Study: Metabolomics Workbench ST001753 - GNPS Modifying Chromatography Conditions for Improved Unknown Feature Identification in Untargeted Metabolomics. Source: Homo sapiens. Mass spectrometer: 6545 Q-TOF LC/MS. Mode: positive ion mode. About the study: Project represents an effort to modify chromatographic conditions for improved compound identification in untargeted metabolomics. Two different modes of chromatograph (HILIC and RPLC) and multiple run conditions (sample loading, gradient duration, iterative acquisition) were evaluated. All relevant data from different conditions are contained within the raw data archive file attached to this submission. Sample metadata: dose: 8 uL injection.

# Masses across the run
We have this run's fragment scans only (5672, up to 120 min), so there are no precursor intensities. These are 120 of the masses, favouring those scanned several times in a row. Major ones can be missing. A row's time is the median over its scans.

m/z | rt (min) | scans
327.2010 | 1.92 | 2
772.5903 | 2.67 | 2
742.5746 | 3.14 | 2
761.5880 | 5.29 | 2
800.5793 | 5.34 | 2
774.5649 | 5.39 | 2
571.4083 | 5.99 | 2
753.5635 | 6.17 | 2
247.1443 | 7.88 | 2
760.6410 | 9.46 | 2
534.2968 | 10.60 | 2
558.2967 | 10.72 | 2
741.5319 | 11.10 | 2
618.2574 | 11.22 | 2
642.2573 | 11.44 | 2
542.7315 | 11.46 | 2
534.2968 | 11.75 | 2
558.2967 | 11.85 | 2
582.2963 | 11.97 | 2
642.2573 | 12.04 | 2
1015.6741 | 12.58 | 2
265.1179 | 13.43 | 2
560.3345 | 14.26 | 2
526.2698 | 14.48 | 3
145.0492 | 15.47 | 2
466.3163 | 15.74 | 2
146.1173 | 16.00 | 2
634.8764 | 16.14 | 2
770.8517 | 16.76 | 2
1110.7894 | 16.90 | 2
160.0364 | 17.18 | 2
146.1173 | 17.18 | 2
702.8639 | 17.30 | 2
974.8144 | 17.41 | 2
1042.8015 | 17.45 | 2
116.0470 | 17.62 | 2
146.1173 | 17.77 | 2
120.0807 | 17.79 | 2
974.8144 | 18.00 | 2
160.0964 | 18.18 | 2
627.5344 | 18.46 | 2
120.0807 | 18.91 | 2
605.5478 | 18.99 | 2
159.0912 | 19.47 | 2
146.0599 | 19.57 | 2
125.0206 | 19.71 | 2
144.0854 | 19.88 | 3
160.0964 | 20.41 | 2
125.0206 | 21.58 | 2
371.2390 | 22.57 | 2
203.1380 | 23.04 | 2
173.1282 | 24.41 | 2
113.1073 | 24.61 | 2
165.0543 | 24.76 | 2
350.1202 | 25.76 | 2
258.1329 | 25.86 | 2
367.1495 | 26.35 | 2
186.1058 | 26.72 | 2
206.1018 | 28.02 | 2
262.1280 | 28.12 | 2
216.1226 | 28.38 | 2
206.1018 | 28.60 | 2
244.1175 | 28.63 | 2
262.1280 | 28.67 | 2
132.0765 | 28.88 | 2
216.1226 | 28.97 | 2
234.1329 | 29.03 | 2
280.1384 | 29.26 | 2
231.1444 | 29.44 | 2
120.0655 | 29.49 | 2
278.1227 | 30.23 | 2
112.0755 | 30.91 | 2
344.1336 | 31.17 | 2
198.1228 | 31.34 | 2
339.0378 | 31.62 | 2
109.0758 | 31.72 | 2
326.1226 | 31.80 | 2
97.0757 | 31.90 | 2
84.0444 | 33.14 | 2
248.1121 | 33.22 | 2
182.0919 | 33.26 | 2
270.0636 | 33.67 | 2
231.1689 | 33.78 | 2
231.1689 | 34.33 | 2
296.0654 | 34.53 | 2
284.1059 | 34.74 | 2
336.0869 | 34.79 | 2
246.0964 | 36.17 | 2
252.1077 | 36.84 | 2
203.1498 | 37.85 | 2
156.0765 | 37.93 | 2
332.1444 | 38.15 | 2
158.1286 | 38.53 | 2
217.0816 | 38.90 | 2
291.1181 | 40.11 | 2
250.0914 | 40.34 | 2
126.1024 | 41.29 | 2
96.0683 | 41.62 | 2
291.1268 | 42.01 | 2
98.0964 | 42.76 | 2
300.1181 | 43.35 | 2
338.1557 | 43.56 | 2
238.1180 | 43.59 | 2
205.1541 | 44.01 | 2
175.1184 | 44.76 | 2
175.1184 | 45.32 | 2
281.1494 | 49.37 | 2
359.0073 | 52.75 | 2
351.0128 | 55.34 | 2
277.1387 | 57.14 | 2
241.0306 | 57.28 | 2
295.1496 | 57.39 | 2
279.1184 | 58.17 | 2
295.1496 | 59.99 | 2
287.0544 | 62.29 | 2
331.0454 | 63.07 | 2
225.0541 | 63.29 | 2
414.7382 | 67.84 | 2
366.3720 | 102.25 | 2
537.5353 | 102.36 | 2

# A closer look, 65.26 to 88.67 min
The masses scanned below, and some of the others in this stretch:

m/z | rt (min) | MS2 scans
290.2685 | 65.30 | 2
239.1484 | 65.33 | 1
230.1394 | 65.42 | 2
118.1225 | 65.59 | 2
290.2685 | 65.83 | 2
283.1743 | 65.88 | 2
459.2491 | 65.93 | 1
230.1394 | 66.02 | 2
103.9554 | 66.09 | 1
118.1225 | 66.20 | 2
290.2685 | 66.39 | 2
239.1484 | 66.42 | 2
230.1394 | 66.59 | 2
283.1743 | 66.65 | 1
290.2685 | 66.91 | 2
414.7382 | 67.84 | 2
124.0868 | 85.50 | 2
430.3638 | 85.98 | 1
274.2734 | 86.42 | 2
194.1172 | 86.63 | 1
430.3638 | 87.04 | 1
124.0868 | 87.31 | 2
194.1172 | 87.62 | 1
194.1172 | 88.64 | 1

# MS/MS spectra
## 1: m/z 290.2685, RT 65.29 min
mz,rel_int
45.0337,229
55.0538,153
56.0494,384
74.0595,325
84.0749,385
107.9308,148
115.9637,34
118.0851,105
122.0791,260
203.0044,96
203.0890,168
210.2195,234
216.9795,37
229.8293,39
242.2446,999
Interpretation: Small ions: 118.0851 C5H12NO2+, 74.0595 C3H8NO+, 56.0494 C3H6N+, 55.0538 C4H7+, 45.0337 C2H5O+.

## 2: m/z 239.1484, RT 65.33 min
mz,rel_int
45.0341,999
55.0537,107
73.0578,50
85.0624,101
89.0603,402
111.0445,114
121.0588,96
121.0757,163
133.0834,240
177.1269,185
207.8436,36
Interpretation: Likely pentaethylene glycol, OCCOCCOCCOCCOCCO (C10H22O6, [M+H]+). (p = 0.76). Likely class: Organooxygen compounds. A better scan would help confirm this.
Structure candidates for C10H22O6 [M+H]+, most likely first: pentaethylene glycol, OCCOCCOCCOCCOCCO, p=76%; other, p=24%
Fragment ions: m/z 45.0341 C2H5O+; m/z 55.0537 C4H7+; m/z 89.0603 C4H9O2+ (piece *CCOCCO); m/z 111.0445 C6H7O2+

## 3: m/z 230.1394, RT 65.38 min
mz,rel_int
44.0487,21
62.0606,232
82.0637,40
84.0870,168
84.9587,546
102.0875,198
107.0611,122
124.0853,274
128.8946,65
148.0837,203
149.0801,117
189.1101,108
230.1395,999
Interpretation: Ion formula C12H16N5+; adduct and structure open. A better scan would help confirm this. Much of the strong signal is not assigned to this ion.

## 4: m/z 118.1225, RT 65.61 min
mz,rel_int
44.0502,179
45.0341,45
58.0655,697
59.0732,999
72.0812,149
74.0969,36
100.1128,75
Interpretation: Likely N,N-Diethylethanolamine, CCN(CC)CCO (C6H15NO, [M+H]+). (p = 0.80). Likely class: Organonitrogen compounds.
Structure candidates for C6H15NO [M+H]+, most likely first: N,N-Diethylethanolamine, CCN(CC)CCO, p=80%; other, p=20%
Fragment ions: m/z 44.0502 C2H6N+ (loss of C4H10O); m/z 45.0341 C2H5O+ (loss of C4H11N); m/z 58.0655 C3H8N+ (loss of C3H8O); m/z 72.0812 C4H10N+ (loss of C2H6O); m/z 100.1128 C6H14N+ (loss of H2O)

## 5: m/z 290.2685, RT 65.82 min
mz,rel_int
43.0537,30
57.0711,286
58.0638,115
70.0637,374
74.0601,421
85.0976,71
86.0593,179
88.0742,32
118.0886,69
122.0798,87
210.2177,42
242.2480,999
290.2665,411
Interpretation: Ion C16H36NO3+, likely [M+H]+ of C16H35NO3; structure open. A better scan would help confirm this. (p = 0.78).
Fragment ions: m/z 74.0601 C3H8NO+; m/z 86.0593 C4H8NO+; m/z 242.2480 C15H32NO+ (loss of CH4O2); m/z 290.2665 precursor

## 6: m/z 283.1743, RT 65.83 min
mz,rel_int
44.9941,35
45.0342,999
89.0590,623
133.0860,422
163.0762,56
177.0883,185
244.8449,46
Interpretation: Tentatively Hexaethylene glycol, OCCOCCOCCOCCOCCOCCO (C12H26O7, [M+H]+). (p = 0.69). Likely class: Organooxygen compounds.
Structure candidates for C12H26O7 [M+H]+, most likely first: Hexaethylene glycol, OCCOCCOCCOCCOCCOCCO, p=69%; other, p=31%
Fragment ions: m/z 45.0342 C2H5O+; m/z 89.0590 C4H9O2+; m/z 133.0860 C6H13O3+

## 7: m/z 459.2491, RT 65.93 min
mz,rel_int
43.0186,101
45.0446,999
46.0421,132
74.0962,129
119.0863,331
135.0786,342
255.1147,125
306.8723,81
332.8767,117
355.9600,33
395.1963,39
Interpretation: Small ions: 119.0863 C9H11+, 74.0962 C4H12N+, 43.0186 C2H3O+.

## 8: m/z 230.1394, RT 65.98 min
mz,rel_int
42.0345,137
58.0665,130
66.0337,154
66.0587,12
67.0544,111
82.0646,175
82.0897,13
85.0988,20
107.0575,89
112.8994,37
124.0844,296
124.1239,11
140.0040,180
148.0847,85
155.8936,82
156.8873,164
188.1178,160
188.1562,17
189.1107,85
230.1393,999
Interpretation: Ion formula C12H16N5+; adduct and structure open. A better scan would help confirm this.

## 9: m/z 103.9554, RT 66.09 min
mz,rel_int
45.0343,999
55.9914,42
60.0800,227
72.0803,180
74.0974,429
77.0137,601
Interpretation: No confident match or formula.

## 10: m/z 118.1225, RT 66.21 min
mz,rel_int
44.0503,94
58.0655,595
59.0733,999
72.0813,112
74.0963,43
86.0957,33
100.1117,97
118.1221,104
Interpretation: Likely N,N-Diethylethanolamine, CCN(CC)CCO (C6H15NO, [M+H]+). (p = 0.80). Likely class: Organonitrogen compounds.
Structure candidates for C6H15NO [M+H]+, most likely first: N,N-Diethylethanolamine, CCN(CC)CCO, p=80%; other, p=20%
Fragment ions: m/z 44.0503 C2H6N+ (loss of C4H10O); m/z 58.0655 C3H8N+ (loss of C3H8O); m/z 72.0813 C4H10N+ (loss of C2H6O); m/z 74.0963 C4H12N+ (loss of C2H4O); m/z 100.1117 C6H14N+ (loss of H2O); m/z 118.1221 precursor

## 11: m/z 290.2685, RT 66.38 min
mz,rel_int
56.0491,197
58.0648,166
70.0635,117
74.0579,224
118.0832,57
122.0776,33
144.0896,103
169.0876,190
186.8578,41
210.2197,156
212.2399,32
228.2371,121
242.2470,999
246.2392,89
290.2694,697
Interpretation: Tentatively N,N-bis(2-hydroxyethyl)dodecan-1-amine oxide, CCCCCCCCCCCC[N+]([O-])(CCO)CCO or a related isomer (C16H35NO3, [M+H]+). (p = 0.63). Likely class: Organonitrogen compounds. A better scan would help confirm this.
Fragment ions: m/z 56.0491 C3H6N+; m/z 58.0648 C3H8N+; m/z 242.2470 C15H32NO+ (loss of CH4O2); m/z 290.2694 precursor

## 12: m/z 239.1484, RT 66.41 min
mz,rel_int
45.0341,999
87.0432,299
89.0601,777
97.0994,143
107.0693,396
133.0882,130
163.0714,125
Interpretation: [M+H]+ of C10H22O6; probably pentaethylene glycol, OCCOCCOCCOCCOCCO or a near isomer. (p = 0.76). Likely class: Organooxygen compounds.
Structure candidates for C10H22O6 [M+H]+, most likely first: pentaethylene glycol, OCCOCCOCCOCCOCCO, p=31%; other, p=69%
Fragment ions: m/z 45.0341 C2H5O+; m/z 87.0432 C4H7O2+; m/z 89.0601 C4H9O2+; m/z 107.0693 C4H11O3+

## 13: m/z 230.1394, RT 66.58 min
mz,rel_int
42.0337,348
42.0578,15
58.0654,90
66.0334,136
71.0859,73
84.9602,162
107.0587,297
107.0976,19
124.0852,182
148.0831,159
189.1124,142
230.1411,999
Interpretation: Ion formula probably C12H16N5+. A better scan would help confirm this.

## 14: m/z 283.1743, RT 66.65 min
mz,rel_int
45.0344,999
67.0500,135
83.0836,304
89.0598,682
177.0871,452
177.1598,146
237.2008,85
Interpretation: Tentatively Hexaethylene glycol, OCCOCCOCCOCCOCCOCCO (C12H26O7, [M+H]+). This spectrum alone may not be enough to confirm it. (p = 0.63).
Structure candidates for C12H26O7 [M+H]+, most likely first: Hexaethylene glycol, OCCOCCOCCOCCOCCOCCO, p=63%; other, p=37%
Fragment ions: m/z 45.0344 C2H5O+; m/z 89.0598 C4H9O2+

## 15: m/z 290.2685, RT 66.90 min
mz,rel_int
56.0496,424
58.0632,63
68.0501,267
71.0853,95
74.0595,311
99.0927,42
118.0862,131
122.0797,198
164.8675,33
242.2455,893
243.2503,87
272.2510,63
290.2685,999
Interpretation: Ion C16H36NO3+, likely [M+H]+ of C16H35NO3; structure open. A better scan would help confirm this. (p = 0.80).
Structure candidates for C16H32O3 [M+NH4]+, most likely first: hydroxyhexadecanoate, CCCCCCCCCCCCCCC(O)C(=O)O, p=15%; other, p=85%
Fragment ions: m/z 56.0496 C3H6N+; m/z 68.0501 C4H6N+; m/z 71.0853 C5H11+; m/z 74.0595 C3H8NO+; m/z 118.0862 C5H12NO2+; m/z 290.2685 precursor

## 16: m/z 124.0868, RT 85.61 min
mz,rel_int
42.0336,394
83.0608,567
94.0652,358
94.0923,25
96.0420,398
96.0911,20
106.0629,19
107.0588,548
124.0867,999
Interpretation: Ion formula C6H10N3+; adduct and structure open.

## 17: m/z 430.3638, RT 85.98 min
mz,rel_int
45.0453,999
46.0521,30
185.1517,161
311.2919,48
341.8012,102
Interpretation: Tentative formulas, best first: C23H48N3O4+, score 0.51. Top candidate: [M+H]+ of C23H47N3O4.

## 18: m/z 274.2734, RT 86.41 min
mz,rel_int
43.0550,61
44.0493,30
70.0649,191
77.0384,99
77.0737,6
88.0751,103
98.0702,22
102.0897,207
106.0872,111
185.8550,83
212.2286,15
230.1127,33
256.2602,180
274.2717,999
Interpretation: Ion formula C16H36NO2+; adduct and structure open.

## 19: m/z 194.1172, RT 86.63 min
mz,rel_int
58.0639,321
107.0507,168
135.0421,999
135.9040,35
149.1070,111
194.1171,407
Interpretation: Ion formula C11H16NO2+; adduct and structure open. A better scan would help confirm this. Much of the strong signal is not assigned to this ion.

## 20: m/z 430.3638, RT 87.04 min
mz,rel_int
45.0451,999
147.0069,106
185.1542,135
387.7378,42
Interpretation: Tentative formulas, best first: C23H48N3O4+, score 0.55. Top candidate: [M+H]+ of C23H47N3O4.

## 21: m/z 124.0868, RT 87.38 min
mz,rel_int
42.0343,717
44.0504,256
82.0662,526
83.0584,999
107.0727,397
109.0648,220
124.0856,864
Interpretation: Ion formula C6H10N3+; adduct and structure open. A better scan would help confirm this.

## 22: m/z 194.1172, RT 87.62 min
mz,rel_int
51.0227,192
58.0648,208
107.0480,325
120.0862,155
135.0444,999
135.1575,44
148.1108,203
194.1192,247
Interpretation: Tentatively (4-carboxyphenyl)methyl-trimethylazanium, C[N+](C)(C)Cc1ccc(C(=O)O)cc1 (C11H16NO2, [M]+). (p = 0.54).
Structure candidates for C11H16NO2 [M]+, most likely first: (4-carboxyphenyl)methyl-trimethylazanium, C[N+](C)(C)Cc1ccc(C(=O)O)cc1, p=54%; (3-carboxyphenyl)methyl-trimethylazanium, C[N+](C)(C)Cc1cccc(C(=O)O)c1, p=6%; other, p=40%
Fragment ions: m/z 51.0227 C4H3+; m/z 58.0648 C3H8N+; m/z 107.0480 C7H7O+ (loss of C4H9NO); m/z 135.0444 C8H7O2+ (loss of C3H9N); m/z 194.1192 precursor

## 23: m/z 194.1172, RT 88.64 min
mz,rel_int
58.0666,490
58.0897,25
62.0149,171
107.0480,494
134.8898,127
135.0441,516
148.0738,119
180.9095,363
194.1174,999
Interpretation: Tentatively (4-carboxyphenyl)methyl-trimethylazanium, C[N+](C)(C)Cc1ccc(C(=O)O)cc1 (C11H16NO2, [M]+). A better scan would help confirm this. (p = 0.53).
Structure candidates for C11H16NO2 [M]+, most likely first: (4-carboxyphenyl)methyl-trimethylazanium, C[N+](C)(C)Cc1ccc(C(=O)O)cc1, p=53%; (3-carboxyphenyl)methyl-trimethylazanium, C[N+](C)(C)Cc1cccc(C(=O)O)c1, p=6%; other, p=41%
Fragment ions: m/z 107.0480 C7H7O+ (loss of C4H9NO); m/z 135.0441 C8H7O2+ (loss of C3H9N); m/z 194.1174 precursor

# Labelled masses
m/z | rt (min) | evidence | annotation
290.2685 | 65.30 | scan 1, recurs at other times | unknown (perhaps background, or a peak's tail)
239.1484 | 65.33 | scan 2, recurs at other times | likely pentaethylene glycol, C10H22O6 [M+H]+, usually a lab contaminant (perhaps background, or a peak's tail)
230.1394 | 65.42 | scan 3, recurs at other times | probably C12H16N5+ (the spectrum may be mixed) (perhaps background, or a peak's tail)
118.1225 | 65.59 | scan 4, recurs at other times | likely N,N-Diethylethanolamine, C6H15NO [M+H]+, usually a lab contaminant (perhaps background, or a peak's tail)
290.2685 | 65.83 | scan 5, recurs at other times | probably C16H35NO3 [M+H]+ (perhaps background, or a peak's tail)
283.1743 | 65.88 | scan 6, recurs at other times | tentatively Hexaethylene glycol, C12H26O7 [M+H]+, usually a lab contaminant (perhaps background, or a peak's tail)
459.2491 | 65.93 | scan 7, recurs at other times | unknown (perhaps background, or a peak's tail)
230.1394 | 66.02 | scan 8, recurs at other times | probably C12H16N5+ (perhaps background, or a peak's tail)
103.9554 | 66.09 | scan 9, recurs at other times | unknown (perhaps background, or a peak's tail)
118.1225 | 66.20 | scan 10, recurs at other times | likely N,N-Diethylethanolamine, C6H15NO [M+H]+, usually a lab contaminant (perhaps background, or a peak's tail)
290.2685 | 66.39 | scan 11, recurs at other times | tentatively N,N-bis(2-hydroxyethyl)dodecan-1-amine oxide or an isomer, C16H35NO3 [M+H]+, usually a lab contaminant (perhaps background, or a peak's tail)
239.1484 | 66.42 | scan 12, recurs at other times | likely pentaethylene glycol or an isomer, C10H22O6 [M+H]+, usually a lab contaminant (perhaps background, or a peak's tail)
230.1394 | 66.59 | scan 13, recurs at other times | tentatively C12H16N5+ (perhaps background, or a peak's tail)
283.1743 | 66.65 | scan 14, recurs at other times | tentatively Hexaethylene glycol, C12H26O7 [M+H]+, usually a lab contaminant (perhaps background, or a peak's tail)
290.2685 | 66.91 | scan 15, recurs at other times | probably C16H35NO3 [M+H]+ (perhaps background, or a peak's tail)
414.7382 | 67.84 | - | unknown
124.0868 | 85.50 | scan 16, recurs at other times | probably C6H10N3+ (perhaps background, or a peak's tail)
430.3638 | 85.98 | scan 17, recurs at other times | unknown (perhaps background, or a peak's tail)
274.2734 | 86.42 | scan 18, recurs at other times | probably C16H36NO2+ (perhaps background, or a peak's tail)
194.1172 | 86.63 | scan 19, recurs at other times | probably C11H16NO2+ (the spectrum may be mixed) (perhaps background, or a peak's tail)
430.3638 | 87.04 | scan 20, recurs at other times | unknown (perhaps background, or a peak's tail)
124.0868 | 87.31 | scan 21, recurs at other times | probably C6H10N3+ (perhaps background, or a peak's tail)
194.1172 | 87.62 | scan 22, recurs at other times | tentatively (4-carboxyphenyl)methyl-trimethylazanium, C11H16NO2 [M]+, usually a lab contaminant (perhaps background, or a peak's tail)
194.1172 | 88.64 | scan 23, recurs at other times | tentatively (4-carboxyphenyl)methyl-trimethylazanium, C11H16NO2 [M]+, usually a lab contaminant (perhaps background, or a peak's tail)